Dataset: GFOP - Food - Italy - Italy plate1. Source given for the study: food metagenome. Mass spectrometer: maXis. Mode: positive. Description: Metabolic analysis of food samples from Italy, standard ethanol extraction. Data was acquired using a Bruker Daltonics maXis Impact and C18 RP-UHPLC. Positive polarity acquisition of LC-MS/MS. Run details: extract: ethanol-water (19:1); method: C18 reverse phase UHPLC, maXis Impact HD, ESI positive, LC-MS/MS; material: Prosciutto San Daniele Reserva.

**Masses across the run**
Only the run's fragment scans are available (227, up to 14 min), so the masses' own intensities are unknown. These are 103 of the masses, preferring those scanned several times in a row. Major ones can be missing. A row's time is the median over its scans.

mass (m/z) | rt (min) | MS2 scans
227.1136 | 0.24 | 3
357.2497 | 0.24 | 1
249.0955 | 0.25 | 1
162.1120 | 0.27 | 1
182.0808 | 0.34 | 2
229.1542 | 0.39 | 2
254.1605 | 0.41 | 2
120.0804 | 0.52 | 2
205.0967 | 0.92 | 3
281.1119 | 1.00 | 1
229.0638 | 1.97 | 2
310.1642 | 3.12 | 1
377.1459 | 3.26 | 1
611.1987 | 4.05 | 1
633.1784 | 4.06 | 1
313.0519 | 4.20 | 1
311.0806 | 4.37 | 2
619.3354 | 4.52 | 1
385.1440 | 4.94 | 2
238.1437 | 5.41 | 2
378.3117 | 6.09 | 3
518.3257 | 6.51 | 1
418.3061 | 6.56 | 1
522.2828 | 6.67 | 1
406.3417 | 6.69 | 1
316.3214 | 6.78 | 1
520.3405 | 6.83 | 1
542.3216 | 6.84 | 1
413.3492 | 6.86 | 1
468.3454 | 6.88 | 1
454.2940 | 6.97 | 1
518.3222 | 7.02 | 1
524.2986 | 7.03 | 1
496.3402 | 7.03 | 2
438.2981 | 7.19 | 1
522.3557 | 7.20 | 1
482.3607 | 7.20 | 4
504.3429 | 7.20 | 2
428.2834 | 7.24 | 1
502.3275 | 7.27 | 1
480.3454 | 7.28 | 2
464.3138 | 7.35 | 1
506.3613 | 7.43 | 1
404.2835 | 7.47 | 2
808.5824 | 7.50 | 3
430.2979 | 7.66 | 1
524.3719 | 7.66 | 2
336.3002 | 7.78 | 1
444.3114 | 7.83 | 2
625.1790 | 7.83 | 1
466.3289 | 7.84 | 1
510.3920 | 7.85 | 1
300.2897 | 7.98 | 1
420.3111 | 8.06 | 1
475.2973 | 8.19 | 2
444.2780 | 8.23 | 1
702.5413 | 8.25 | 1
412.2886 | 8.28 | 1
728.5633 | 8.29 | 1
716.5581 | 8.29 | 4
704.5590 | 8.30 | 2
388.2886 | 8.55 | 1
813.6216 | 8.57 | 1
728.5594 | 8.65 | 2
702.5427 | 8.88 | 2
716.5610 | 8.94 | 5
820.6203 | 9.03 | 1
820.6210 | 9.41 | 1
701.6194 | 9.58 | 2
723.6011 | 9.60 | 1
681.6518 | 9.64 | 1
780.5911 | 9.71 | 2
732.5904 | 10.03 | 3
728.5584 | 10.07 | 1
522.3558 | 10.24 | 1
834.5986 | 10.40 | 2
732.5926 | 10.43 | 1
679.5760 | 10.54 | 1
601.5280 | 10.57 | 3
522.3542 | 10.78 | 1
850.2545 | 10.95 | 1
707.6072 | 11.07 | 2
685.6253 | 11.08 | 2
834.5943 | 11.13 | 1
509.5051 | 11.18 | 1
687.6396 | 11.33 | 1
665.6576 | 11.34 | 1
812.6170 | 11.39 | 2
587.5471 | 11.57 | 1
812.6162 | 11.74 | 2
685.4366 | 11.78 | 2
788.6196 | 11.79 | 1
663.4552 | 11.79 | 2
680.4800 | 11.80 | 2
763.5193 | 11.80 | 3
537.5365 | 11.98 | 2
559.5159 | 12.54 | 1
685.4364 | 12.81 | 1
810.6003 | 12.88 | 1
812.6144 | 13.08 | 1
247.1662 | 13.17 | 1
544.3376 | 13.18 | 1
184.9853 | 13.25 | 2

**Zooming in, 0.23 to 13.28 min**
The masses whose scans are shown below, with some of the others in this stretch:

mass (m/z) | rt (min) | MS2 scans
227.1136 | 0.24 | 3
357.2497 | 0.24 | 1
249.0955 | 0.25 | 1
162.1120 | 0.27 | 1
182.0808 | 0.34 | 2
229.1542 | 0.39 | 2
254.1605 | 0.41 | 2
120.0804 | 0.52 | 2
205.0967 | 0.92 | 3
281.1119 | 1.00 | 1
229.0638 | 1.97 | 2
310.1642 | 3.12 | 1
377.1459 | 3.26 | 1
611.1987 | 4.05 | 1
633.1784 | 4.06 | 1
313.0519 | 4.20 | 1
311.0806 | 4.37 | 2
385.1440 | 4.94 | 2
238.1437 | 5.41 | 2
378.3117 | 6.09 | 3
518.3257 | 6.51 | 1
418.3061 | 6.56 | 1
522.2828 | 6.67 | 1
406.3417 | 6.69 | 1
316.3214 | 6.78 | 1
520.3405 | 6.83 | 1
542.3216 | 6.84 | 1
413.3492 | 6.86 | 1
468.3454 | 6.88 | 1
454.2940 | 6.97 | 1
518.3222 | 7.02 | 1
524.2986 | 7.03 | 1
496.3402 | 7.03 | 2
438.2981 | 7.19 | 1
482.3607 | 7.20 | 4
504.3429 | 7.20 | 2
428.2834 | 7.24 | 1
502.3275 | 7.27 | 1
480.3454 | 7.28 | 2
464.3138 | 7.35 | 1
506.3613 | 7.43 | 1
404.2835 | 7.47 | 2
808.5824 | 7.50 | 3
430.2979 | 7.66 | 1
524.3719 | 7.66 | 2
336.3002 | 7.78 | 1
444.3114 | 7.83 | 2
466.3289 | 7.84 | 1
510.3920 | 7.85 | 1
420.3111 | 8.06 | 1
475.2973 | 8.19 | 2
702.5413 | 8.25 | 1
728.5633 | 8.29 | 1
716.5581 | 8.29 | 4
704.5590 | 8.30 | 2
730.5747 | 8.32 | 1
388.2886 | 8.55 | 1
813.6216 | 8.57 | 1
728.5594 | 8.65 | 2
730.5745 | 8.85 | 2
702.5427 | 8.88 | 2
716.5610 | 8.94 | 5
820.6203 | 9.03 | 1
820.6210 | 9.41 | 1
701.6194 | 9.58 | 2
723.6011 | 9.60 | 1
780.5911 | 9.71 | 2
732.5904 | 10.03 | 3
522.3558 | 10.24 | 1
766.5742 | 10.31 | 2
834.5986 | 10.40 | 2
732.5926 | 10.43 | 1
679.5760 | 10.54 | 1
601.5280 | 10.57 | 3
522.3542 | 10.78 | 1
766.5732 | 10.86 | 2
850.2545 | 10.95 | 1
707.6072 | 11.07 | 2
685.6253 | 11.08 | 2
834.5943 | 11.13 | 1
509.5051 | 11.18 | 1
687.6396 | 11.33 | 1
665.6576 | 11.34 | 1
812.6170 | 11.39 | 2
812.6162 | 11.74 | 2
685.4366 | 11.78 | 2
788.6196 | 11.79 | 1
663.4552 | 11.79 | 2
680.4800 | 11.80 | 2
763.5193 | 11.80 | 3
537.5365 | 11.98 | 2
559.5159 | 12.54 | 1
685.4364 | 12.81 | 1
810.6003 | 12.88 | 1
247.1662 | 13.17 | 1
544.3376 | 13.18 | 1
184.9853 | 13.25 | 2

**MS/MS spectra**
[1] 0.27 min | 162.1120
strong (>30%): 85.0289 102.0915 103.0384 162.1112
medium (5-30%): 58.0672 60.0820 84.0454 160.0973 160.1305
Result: Composition C7H16NO3+; not identified further. Confidence 1.00.
Peaks: 85.0289 C4H5O2+ | 102.0915 C5H12NO+ (C2H4O2 lost) | 103.0384 C4H7O3+ (C3H9N lost) | 162.1112 precursor

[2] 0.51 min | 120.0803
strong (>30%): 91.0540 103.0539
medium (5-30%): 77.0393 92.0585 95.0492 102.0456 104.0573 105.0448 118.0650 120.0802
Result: Composition C8H10N+; not identified further. Confidence 1.00.
Peaks: 77.0393 C6H5+ (C2H5N lost) | 91.0540 C7H7+ (CH3N lost) | 102.0456 C8H6+• | 103.0539 C8H7+ (NH3 lost) | 120.0802 precursor

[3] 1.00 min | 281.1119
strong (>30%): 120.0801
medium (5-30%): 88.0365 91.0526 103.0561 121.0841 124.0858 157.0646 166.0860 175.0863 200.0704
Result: Formula C13H16N2O5, ion [M+H]+. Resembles Asp-Phe (C(Cc1ccccc1)(NC(=O)C(N)CC(=O)O)C(=O)O) but not peak for peak; possibly an isomer.
Peaks: 120.0801 C8H10N+ | 157.0646 C11H9O+ | 166.0860 C9H12NO2+ | 175.0863 C10H11N2O+ | 200.0704 C12H10NO2+

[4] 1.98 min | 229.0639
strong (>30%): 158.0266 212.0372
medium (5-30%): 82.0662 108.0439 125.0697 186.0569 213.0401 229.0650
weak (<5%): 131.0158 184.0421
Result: C9H13N2O3S+; most likely C9H12N2O3S as [M+H]+. No structure assigned. Confidence 0.93.
Peaks: 108.0439 C6H6NO+ | 125.0697 C6H9N2O+ | 131.0158 C5H7O2S+ (C4H6N2O lost) | 158.0266 C6H8NO2S+ (C3H5NO lost) | 184.0421 C8H10NO2S+ (CH3NO lost) | 186.0569 C8H12NO2S+ (HNCO lost) | 212.0372 C9H10NO3S+ (NH3 lost) | 229.0650 precursor

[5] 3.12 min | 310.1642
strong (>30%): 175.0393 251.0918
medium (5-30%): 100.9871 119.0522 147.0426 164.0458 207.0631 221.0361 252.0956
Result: [M]+, C16H24NO5, COc1cc(C=CC(=O)OCC[N+](C)(C)C)cc(OC)c1O, Sinapine [level 2].
Peaks: 147.0426 C9H7O2+ coumaroyl acylium | 251.0918 C13H15O5+ from *CCOC(=O)C=Cc1cc(OC)c(O)c(OC)c1

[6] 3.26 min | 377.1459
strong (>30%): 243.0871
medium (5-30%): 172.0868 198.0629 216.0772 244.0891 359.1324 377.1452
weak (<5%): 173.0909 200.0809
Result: C17H20N4O6, seen as [M+H]+. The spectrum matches Riboflavin, Cc1cc2nc3c(=O)[nH]c(=O)nc-3n(CC(O)C(O)C(O)CO)c2cc1C (MSI level 2).
Peaks: 172.0868 C10H10N3+ | 200.0809 C11H10N3O+ | 359.1324 C17H19N4O5+ (H2O lost) | 377.1452 precursor

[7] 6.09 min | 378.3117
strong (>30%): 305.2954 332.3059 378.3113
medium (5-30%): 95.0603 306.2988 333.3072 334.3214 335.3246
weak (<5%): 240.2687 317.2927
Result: C22H40N3O2+; most likely C22H39N3O2 as [M+H]+. No structure assigned. Confidence 0.97.
Peaks: 95.0603 C5H7N2+ | 305.2954 C20H37N2+ (C2H3NO2 lost) | 317.2927 C21H37N2+ (CH3NO2 lost) | 332.3059 C21H38N3+ (CH2O2 lost) | 334.3214 C21H40N3+ (CO2 lost) | 378.3113 precursor
Possible structures for C22H39N3O2 [M+H]+ (probability): CCCCCCCCCCCCCCCC1NC(C(=O)O)Cc2[nH]cnc21 (in silico), p=0.19 | not listed, p=0.81

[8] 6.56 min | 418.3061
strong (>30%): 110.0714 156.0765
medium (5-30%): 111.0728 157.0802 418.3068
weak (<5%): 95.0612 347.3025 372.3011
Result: C24H40N3O3+; most likely C24H39N3O3 as [M+H]+. No structure assigned. Confidence 0.99. Class: Carboxylic acids and derivatives.
Peaks: 110.0714 C5H8N3+ | 156.0765 C6H10N3O2+ | 372.3011 C23H38N3O+ (CH2O2 lost) | 418.3068 precursor

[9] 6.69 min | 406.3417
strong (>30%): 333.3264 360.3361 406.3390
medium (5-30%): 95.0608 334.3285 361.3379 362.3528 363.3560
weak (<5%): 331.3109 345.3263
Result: C24H44N3O2+; most likely C24H43N3O2 as [M+H]+. No structure assigned. Confidence 0.99. Class: Carboxylic acids and derivatives.
Peaks: 95.0608 C5H7N2+ | 333.3264 C22H41N2+ (C2H3NO2 lost) | 360.3361 C23H42N3+ (CH2O2 lost) | 362.3528 C23H44N3+ (CO2 lost) | 406.3390 precursor

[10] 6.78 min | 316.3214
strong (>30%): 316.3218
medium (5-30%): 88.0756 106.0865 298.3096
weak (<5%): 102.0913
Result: Composition C19H42NO2+; not identified further. Confidence 1.00.
Peaks: 298.3096 C19H40NO+ (H2O lost) | 316.3218 precursor

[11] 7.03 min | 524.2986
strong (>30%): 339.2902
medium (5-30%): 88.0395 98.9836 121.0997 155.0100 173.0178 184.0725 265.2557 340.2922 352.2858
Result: [M+H]+ of C24H46NO9P. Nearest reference: LPS 18:1; the fit is partial.
Peaks: 88.0395 C3H6NO2+ | 98.9836 H4O4P+ | 155.0100 C3H8O5P+ | 339.2902 C21H39O3+ | 352.2858 C21H38NO3+

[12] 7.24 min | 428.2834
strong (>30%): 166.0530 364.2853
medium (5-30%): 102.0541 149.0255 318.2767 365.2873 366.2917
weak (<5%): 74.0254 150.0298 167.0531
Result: C23H42NO4S+; most likely C23H41NO4S as [M+H]+. No structure assigned. Confidence 0.99.
Peaks: 102.0541 C4H8NO2+ | 166.0530 C5H12NO3S+ | 167.0531 C9H11OS+ | 318.2767 C21H36NO+

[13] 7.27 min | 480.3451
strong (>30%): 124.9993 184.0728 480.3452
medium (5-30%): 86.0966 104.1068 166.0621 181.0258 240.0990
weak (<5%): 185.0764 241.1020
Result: Composition C24H51NO6P+; not identified further. Confidence 1.00.
Peaks: 86.0966 C5H12N+ | 104.1068 C5H14NO+ | 124.9993 C2H6O4P+ | 166.0621 C5H13NO3P+ | 181.0258 C5H10O5P+ | 240.0990 C8H19NO5P+ | 480.3452 precursor

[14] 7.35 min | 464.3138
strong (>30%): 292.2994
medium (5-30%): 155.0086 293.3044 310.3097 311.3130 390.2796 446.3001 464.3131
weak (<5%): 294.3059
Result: C23H47NO6P+; most likely C23H46NO6P as [M+H]+. No structure assigned. Confidence 0.99. Class: Glycerophospholipids.
Peaks: 292.2994 C20H38N+ | 310.3097 C20H40NO+ | 446.3001 C23H45NO5P+ (H2O lost) | 464.3131 precursor
Possible structures for C23H46NO6P [M+H]+ (probability): CCCCCC=CCC=CCCCCCCCCNCCOP(=O)(O)OCC(O)CO (in silico), p=0.14 | not listed, p=0.86

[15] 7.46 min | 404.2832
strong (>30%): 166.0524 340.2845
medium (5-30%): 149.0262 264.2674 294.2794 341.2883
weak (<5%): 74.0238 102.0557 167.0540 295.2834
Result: C21H42NO4S+; most likely C21H41NO4S as [M+H]+. No structure assigned. Confidence 0.98.
Peaks: 74.0238 C2H4NO2+ | 102.0557 C4H8NO2+ | 149.0262 C5H9O3S+ | 166.0524 C5H12NO3S+ | 264.2674 C18H34N+ | 294.2794 C19H36NO+ | 340.2845 C20H38NO3+ (CH4OS lost)
Possible structures for C21H41NO4S [M+H]+ (probability): 2-(hexadecanoylamino)-4-methylsulfinylbutanoic acid, CCCCCCCCCCCCCCCC(=O)NC(CCS(C)=O)C(=O)O (in silico), p=0.14 | not listed, p=0.86

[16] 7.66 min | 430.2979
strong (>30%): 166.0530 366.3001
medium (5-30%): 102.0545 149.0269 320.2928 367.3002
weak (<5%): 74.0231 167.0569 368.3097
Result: C23H44NO4S+; most likely C23H43NO4S as [M+H]+. No structure assigned. Confidence 0.98.
Peaks: 74.0231 C2H4NO2+ | 102.0545 C4H8NO2+ | 149.0269 C5H9O3S+ | 166.0530 C5H12NO3S+ | 320.2928 C21H38NO+ | 366.3001 C22H40NO3+ (CH4OS lost)

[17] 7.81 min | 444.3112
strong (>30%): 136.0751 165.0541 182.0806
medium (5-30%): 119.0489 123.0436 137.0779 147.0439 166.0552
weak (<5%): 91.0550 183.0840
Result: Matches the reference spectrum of FA 18:2 amide of tyrosine: C27H41NO4, ion [M+H]+.
Peaks: 91.0550 C7H7+ | 119.0489 C8H7O+ | 123.0436 C7H7O2+ | 136.0751 C8H10NO+ | 147.0439 C9H7O2+ | 165.0541 C9H9O3+ | 182.0806 C9H12NO3+

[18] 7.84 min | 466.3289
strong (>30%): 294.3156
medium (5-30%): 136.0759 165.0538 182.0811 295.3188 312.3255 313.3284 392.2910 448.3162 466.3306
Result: C23H49NO6P+; most likely C23H48NO6P as [M+H]+. No structure assigned. Confidence 0.94.
Peaks: 136.0759 C8H10NO+ | 165.0538 C9H9O3+ | 182.0811 C9H12NO3+ | 294.3156 C20H40N+ | 312.3255 C20H42NO+ | 392.2910 C20H43NO4P+ (C3H6O2 lost) | 448.3162 C23H47NO5P+ (H2O lost) | 466.3306 precursor
Possible structures for C23H48NO6P [M+H]+ (probability): CCCCCCCCC=CCCCCCCCCNCCOP(=O)(O)OCC(O)CO (in silico), p=0.09 | not listed, p=0.91

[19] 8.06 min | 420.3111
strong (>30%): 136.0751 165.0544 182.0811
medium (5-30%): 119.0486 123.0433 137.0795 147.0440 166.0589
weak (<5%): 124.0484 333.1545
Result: [M+H]+, C25H41NO4, C(CCCCC)CCCCCCCCCC(=O)NC(Cc1ccc(O)cc1)C(=O)O, Tyr-C16:0 [level 2] Branching and double-bond position are not determined by this spectrum.
Peaks: 119.0486 C8H7O+ | 123.0433 C7H7O2+ | 136.0751 C8H10NO+ | 147.0440 C9H7O2+ | 165.0544 C9H9O3+ | 182.0811 C9H12NO3+

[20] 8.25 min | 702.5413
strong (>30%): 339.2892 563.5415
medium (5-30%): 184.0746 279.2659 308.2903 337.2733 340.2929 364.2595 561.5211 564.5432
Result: Composition C39H77NO7P+; not identified further. Confidence 1.00.
Peaks: 279.2659 C19H35O+ | 337.2733 C21H37O3+ | 339.2892 C21H39O3+ | 364.2595 C18H39NO4P+ | 561.5211 C37H69O3+ | 563.5415 C37H71O3+

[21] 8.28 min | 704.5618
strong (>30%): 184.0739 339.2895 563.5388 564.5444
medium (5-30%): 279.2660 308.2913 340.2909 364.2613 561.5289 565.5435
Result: Composition C39H79NO7P+; not identified further. Confidence 1.00.
Peaks: 279.2660 C19H35O+ | 339.2895 C21H39O3+ | 563.5388 C37H71O3+

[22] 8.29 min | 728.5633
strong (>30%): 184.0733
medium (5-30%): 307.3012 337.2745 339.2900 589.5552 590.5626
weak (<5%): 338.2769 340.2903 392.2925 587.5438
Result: Composition C41H79NO7P+; not identified further. Confidence 0.94.
Peaks: 337.2745 C21H37O3+ | 339.2900 C21H39O3+ | 589.5552 C39H73O3+

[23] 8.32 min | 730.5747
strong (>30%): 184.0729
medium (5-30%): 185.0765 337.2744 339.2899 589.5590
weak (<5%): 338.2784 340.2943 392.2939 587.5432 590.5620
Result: Composition C41H81NO7P+; not identified further. Confidence 0.99.
Peaks: 337.2744 C21H37O3+ | 339.2899 C21H39O3+

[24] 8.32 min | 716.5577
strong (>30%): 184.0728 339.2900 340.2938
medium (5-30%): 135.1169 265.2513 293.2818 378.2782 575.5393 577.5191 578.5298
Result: Composition C40H79NO7P+; not identified further. Confidence 0.99.
Peaks: 135.1169 C10H15+ | 265.2513 C18H33O+ | 293.2818 C20H37O+ | 339.2900 C21H39O3+ | 575.5393 C38H71O3+ | 577.5191 C37H69O4+

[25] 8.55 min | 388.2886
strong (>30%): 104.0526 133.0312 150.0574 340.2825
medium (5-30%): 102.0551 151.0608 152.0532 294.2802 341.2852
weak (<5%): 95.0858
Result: C21H41NO3S, seen as [M+H]+. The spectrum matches Met-C16:0, C(CCCCC)CCCCCCCCCC(=O)NC(CCSC)C(=O)O (MSI level 2). Chain, branch and double-bond positions are not determined.
Peaks: 95.0858 C7H11+ | 102.0551 C4H8NO2+ | 104.0526 C4H10NS+ | 133.0312 C5H9O2S+ | 150.0574 C5H12NO2S+ | 152.0532 C8H10NS+ | 294.2802 C19H36NO+ (C2H6O2S lost) | 340.2825 C20H38NO3+ (CH4S lost)

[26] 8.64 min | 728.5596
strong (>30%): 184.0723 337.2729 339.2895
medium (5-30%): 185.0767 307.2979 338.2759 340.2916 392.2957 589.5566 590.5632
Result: Composition C41H79NO7P+; not identified further. Confidence 1.00.
Peaks: 307.2979 C21H39O+ | 337.2729 C21H37O3+ | 339.2895 C21H39O3+ | 392.2957 C27H38NO+ | 589.5566 C39H73O3+

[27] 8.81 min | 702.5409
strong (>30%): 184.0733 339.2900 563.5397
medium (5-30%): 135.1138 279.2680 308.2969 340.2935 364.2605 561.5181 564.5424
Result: Composition C39H77NO7P+; not identified further. Confidence 1.00. Class: Glycerophospholipids.
Peaks: 279.2680 C19H35O+ | 339.2900 C21H39O3+ | 563.5397 C37H71O3+

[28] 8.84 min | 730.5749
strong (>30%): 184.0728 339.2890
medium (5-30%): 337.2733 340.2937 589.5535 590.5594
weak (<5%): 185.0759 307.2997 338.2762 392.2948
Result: Composition C41H81NO7P+; not identified further. Confidence 1.00.
Peaks: 307.2997 C21H39O+ | 337.2733 C21H37O3+ | 339.2890 C21H39O3+ | 392.2948 C27H38NO+ | 589.5535 C39H73O3+

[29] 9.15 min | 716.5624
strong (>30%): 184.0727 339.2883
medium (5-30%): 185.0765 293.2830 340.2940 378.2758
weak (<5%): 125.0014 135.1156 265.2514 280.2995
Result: Lipid: PC O-32:2 (C40H78NO7P, [M+H]+). Only the total of carbons and double bonds is known.
Peaks: 135.1156 C10H15+ | 265.2514 C18H33O+ | 280.2995 C19H38N+ | 293.2830 C20H37O+ | 339.2883 C21H39O3+

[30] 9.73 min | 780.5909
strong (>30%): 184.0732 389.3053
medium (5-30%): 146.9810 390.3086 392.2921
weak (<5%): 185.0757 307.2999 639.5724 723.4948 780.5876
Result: Composition C45H83NO7P+; not identified further. Confidence 0.99.
Peaks: 307.2999 C21H39O+ | 389.3053 C25H41O3+ | 780.5876 precursor

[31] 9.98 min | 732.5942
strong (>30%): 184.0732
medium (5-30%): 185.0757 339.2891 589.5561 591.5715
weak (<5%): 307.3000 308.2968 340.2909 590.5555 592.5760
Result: Composition C41H83NO7P+; not identified further. Confidence 0.98. Class: Glycerophospholipids.
Peaks: 339.2891 C21H39O3+ | 589.5561 C39H73O3+ | 591.5715 C39H75O3+

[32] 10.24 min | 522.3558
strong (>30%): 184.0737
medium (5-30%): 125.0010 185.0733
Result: Composition C26H53NO7P+; not identified further. Confidence 1.00. Class: Glycerophospholipids.

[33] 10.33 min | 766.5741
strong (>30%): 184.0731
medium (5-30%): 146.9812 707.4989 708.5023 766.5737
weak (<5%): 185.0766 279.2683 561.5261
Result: Composition C44H81NO7P+; not identified further. Confidence 1.00.
Peaks: 707.4989 C41H72O7P+ (C3H9N lost) | 766.5737 precursor

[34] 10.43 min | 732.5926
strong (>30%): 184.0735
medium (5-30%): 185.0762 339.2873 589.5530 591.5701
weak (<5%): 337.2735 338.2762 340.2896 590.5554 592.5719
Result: Composition C41H83NO7P+; not identified further. Confidence 0.98.
Peaks: 339.2873 C21H39O3+ | 589.5530 C39H73O3+ | 591.5701 C39H75O3+

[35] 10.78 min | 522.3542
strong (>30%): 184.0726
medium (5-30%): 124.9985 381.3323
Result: Composition C26H53NO7P+; not identified further. Confidence 0.98. Class: Glycerophospholipids.
Peaks: 124.9985 C2H6O4P+

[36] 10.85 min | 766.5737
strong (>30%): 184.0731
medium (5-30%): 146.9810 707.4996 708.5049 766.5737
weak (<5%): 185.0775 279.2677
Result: Composition C44H81NO7P+; not identified further. Confidence 1.00.
Peaks: 707.4996 C41H72O7P+ (C3H9N lost) | 766.5737 precursor

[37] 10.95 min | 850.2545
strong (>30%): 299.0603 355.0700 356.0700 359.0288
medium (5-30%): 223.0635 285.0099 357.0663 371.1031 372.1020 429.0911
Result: Reads as siloxane background ion. Confidence 0.95.

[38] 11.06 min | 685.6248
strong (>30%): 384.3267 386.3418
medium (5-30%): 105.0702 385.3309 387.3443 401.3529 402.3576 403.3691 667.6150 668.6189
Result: Tentative composition C44H81N2O3+. Confidence 0.59.
Peaks: 105.0702 C8H9+ | 384.3267 C26H42NO+ | 386.3418 C26H44NO+ | 401.3529 C26H45N2O+ | 403.3691 C26H47N2O+ | 667.6150 C44H79N2O2+ (H2O lost)
Possible structures for C44H80N2O3 [M+H]+ (probability): CCCCCCCCCCCCCCCCCC(=O)NCc1cccc(CNC(=O)CCCCCCCCCCC(O)CCCCCC)c1, p=0.26 | not listed, p=0.74

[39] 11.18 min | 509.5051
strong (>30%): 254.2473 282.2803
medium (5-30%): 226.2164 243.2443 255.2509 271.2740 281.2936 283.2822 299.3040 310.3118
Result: Tentatively N-[2-(tetradecanoylamino)ethyl]hexadecanamide, CCCCCCCCCCCCCCCC(=O)NCCNC(=O)CCCCCCCCCCCCC or a related isomer (C32H64N2O2, [M+H]+). Confidence 0.50.
Peaks: 226.2164 C14H28NO+ | 254.2473 C16H32NO+ | 271.2740 C16H35N2O+ | 281.2936 C18H37N2+ | 282.2803 C18H36NO+ | 299.3040 C18H39N2O+ | 310.3118 C20H40NO+

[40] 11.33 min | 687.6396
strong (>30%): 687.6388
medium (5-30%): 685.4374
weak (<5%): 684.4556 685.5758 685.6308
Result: Composition C42H84N2NaO3+; not identified further. This ion alone may not settle the call.

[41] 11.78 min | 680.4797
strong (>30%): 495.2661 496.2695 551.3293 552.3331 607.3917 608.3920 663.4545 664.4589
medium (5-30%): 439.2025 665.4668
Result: Likely Tris(2,4-di-tert-butylphenyl)phosphate, CC(C)(C)c1ccc(OP(=O)(Oc2ccc(C(C)(C)C)cc2C(C)(C)C)Oc2ccc(C(C)(C)C)cc2C(C)(C)C)c(C(C)(C)C)c1 (C42H63O4P, [M+NH4]+). Confidence 0.80.
Peaks: 439.2025 C26H32O4P+ | 495.2661 C30H40O4P+ | 551.3293 C34H48O4P+ | 552.3331 C34H49O4P+• | 607.3917 C38H56O4P+ (C4H11N lost) | 663.4545 C42H64O4P+ (NH3 lost)
Possible structures for C42H63O4P [M+NH4]+ (probability): Tris(2,4-di-tert-butylphenyl)phosphate, CC(C)(C)c1ccc(OP(=O)(Oc2ccc(C(C)(C)C)cc2C(C)(C)C)Oc2ccc(C(C)(C)C)cc2C(C)(C)C)c(C(C)(C)C)c1, p=0.80 | not listed, p=0.20

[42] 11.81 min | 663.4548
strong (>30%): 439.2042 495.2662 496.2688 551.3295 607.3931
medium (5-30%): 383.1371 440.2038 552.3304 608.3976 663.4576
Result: Elutes with scan 41, and the two masses fit one molecule, C42H63O4P, as [M+NH4]+ there and [M+H]+ here. Neutral formula C42H63O4P ([M+H]+); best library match Tris(2,4-di-tert-butylphenyl)phosphate, SMILES CC(C)(C)c1ccc(OP(=O)(Oc2ccc(C(C)(C)C)cc2C(C)(C)C)Oc2ccc(C(C)(C)C)cc2C(C)(C)C)c(C(C)(C)C)c1.
Peaks: 383.1371 C22H24O4P+ | 439.2042 C26H32O4P+ | 495.2662 C30H40O4P+ | 551.3295 C34H48O4P+ | 607.3931 C38H56O4P+ (C4H8 lost) | 663.4576 precursor

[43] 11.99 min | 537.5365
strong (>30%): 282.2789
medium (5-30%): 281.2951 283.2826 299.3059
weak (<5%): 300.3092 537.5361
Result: Tentatively N-[2-(hexadecanoylamino)ethyl]hexadecanamide, CCCCCCCCCCCCCCCC(=O)NCCNC(=O)CCCCCCCCCCCCCCC or a related isomer (C34H68N2O2, [M+H]+). Confidence 0.68.
Peaks: 281.2951 C18H37N2+ | 282.2789 C18H36NO+ | 299.3059 C18H39N2O+ | 537.5361 precursor

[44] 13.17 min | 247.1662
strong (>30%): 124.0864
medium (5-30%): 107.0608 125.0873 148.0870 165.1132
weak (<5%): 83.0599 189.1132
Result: Tentative composition C12H19N6+. Confidence 0.74.
Peaks: 107.0608 C6H7N2+ | 124.0864 C6H10N3+ | 148.0870 C8H10N3+ (C4H9N3 lost) | 165.1132 C8H13N4+ (C4H6N2 lost)

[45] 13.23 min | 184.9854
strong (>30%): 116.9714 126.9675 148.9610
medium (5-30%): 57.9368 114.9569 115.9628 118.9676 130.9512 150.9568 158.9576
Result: Reads as inorganic or metal-containing ion. Confidence 0.80.

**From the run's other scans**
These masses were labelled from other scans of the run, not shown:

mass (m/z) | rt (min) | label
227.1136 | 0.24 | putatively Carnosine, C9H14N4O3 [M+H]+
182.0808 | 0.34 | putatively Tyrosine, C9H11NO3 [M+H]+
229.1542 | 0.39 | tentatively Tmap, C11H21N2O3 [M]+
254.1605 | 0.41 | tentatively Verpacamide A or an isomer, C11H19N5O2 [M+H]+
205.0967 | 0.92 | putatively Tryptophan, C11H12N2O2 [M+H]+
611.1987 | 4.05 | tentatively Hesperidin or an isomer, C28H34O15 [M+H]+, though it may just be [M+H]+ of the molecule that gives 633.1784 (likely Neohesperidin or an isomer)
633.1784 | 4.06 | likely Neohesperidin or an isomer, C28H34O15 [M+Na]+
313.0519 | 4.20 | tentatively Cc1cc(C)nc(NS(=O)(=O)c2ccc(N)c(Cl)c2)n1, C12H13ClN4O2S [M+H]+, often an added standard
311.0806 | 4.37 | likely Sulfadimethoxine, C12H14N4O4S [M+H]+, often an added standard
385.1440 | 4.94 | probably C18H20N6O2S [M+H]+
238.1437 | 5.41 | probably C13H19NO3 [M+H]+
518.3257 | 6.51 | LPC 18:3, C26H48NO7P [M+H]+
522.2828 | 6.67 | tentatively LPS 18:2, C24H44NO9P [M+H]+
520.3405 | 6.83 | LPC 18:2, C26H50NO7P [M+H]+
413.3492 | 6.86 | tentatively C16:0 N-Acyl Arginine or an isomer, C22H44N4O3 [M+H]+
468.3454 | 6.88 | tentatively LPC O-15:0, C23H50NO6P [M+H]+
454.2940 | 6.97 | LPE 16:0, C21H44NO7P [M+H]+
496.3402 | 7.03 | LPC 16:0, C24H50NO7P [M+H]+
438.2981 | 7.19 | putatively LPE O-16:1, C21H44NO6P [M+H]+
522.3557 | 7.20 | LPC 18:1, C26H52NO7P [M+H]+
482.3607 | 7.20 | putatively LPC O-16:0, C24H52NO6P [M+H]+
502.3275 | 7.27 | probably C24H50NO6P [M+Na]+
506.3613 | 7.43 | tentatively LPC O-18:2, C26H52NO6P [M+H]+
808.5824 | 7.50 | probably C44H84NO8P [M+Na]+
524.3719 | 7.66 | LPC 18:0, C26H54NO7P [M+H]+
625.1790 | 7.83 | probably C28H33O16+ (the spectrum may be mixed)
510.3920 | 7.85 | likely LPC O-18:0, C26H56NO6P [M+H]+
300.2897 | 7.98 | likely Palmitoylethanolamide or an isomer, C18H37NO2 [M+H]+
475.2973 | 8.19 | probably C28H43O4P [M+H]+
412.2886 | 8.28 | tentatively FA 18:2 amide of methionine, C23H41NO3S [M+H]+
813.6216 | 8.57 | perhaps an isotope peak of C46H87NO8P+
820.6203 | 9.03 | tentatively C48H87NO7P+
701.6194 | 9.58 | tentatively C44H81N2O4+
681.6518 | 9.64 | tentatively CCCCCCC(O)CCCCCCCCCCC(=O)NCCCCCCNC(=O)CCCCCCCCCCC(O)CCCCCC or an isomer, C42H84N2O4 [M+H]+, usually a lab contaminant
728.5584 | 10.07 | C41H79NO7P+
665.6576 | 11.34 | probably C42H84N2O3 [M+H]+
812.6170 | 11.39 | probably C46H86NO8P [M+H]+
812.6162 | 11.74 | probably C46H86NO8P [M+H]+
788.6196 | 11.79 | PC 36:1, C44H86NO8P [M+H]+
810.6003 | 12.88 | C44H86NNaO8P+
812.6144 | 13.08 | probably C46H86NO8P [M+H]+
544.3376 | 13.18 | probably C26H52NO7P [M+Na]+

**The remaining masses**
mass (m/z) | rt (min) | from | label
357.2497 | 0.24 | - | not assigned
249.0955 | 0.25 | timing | probably [M+Na]+ of the molecule that gives 227.1136 (putatively Carnosine)
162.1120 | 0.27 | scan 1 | C7H16NO3+
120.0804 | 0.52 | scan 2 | C8H10N+
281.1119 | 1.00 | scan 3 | tentatively Asp-Phe or an isomer, C13H16N2O5 [M+H]+
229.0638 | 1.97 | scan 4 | probably C9H12N2O3S [M+H]+
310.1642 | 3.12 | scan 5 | putatively Sinapine, C16H24NO5 [M]+
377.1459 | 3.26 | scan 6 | putatively Riboflavin, C17H20N4O6 [M+H]+
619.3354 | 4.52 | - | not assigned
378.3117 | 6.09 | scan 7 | probably C22H39N3O2 [M+H]+
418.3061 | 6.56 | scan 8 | probably C24H39N3O3 [M+H]+
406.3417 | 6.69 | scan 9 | probably C24H43N3O2 [M+H]+
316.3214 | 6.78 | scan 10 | C19H42NO2+
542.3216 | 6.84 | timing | probably [M+Na]+ of the molecule that gives 520.3405 (LPC 18:2)
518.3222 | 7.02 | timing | probably [M+Na]+ of the molecule that gives 496.3402 (LPC 16:0)
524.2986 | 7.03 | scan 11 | tentatively LPS 18:1 or an isomer, C24H46NO9P [M+H]+
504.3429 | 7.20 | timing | probably [M+Na]+ of the molecule that gives 482.3607 (putatively LPC O-16:0)
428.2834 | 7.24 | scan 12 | probably C23H41NO4S [M+H]+
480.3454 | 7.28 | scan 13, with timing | probably [M+H]+ of the molecule that gives 502.3275 (C24H50NO6P)
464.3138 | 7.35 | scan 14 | probably C23H46NO6P [M+H]+
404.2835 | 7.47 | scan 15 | probably C21H41NO4S [M+H]+
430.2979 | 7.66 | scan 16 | probably C23H43NO4S [M+H]+
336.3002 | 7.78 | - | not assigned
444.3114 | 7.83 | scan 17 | putatively FA 18:2 amide of tyrosine, C27H41NO4 [M+H]+
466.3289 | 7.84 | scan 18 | probably C23H48NO6P [M+H]+
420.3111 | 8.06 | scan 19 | putatively Tyr-C16:0 or an isomer, C25H41NO4 [M+H]+
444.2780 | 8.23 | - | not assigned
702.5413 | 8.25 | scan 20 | C39H77NO7P+
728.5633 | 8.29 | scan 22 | C41H79NO7P+
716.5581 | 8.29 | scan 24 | C40H79NO7P+
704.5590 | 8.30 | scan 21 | C39H79NO7P+
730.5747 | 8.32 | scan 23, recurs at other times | C41H81NO7P+ (perhaps background, or a peak's tail)
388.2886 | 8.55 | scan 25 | putatively Met-C16:0 or an isomer, C21H41NO3S [M+H]+
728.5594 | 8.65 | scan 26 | C41H79NO7P+
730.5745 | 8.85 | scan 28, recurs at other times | C41H81NO7P+ (perhaps background, or a peak's tail)
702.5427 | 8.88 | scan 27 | C39H77NO7P+
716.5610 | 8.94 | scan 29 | PC O-32:2, C40H78NO7P [M+H]+
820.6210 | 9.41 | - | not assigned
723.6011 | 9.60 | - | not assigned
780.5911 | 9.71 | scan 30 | C45H83NO7P+
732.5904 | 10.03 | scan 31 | C41H83NO7P+
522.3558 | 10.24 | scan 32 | C26H53NO7P+
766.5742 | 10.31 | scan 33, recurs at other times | C44H81NO7P+ (perhaps background, or a peak's tail)
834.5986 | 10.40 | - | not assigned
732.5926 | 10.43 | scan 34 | C41H83NO7P+
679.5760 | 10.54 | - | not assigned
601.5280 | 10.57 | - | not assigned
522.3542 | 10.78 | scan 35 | C26H53NO7P+
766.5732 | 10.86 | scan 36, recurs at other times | C44H81NO7P+ (perhaps background, or a peak's tail)
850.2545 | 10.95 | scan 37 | probably a siloxane background ion
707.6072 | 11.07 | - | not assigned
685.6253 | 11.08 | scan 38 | tentatively C44H81N2O3+
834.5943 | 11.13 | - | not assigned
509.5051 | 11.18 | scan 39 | tentatively N-[2-(tetradecanoylamino)ethyl]hexadecanamide or an isomer, C32H64N2O2 [M+H]+, usually a lab contaminant
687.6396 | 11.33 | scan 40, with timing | probably [M+Na]+ of the molecule that gives 665.6576 (C42H84N2O3)
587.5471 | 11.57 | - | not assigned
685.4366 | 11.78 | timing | probably [M+Na]+ of the molecule that gives 663.4552 (putatively Tris(2,4-di-tert-butylphenyl)phosphate), usually a lab contaminant
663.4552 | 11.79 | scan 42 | putatively Tris(2,4-di-tert-butylphenyl)phosphate, C42H63O4P [M+H]+, usually a lab contaminant
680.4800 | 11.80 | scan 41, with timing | probably [M+NH4]+ of the molecule that gives 663.4552 (putatively Tris(2,4-di-tert-butylphenyl)phosphate), usually a lab contaminant
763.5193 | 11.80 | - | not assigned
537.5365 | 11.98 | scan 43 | tentatively N-[2-(hexadecanoylamino)ethyl]hexadecanamide or an isomer, C34H68N2O2 [M+H]+, usually a lab contaminant
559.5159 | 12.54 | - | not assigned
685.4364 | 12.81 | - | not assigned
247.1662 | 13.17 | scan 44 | tentatively C12H19N6+
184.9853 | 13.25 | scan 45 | probably an inorganic or metal-containing ion

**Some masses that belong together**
- At 0.24 min, 2 masses probably come from one molecule, putatively Carnosine (C9H14N4O3): 227.1136 [M+H]+ and 249.0955 [M+Na]+.
- At 6.83 min, 2 masses probably come from one molecule, LPC 18:2 (C26H50NO7P): 520.3405 [M+H]+ and 542.3216 [M+Na]+.
- At 7.03 min, 2 masses probably come from one molecule, LPC 16:0 (C24H50NO7P): 496.3402 [M+H]+ and 518.3222 [M+Na]+.
- At 7.20 min, 2 masses probably come from one molecule, putatively LPC O-16:0 (C24H52NO6P): 482.3607 [M+H]+ and 504.3429 [M+Na]+.
- At 7.27 min, 2 masses probably come from one molecule, C24H50NO6P: 502.3275 [M+Na]+ and 480.3454 [M+H]+.
- At 11.34 min, 2 masses probably come from one molecule, C42H84N2O3: 665.6576 [M+H]+ and 687.6396 [M+Na]+.
- At 11.79 min, 3 masses probably come from one molecule, putatively Tris(2,4-di-tert-butylphenyl)phosphate (C42H63O4P), usually a lab contaminant: 663.4552 [M+H]+, 685.4366 [M+Na]+ and 680.4800 [M+NH4]+.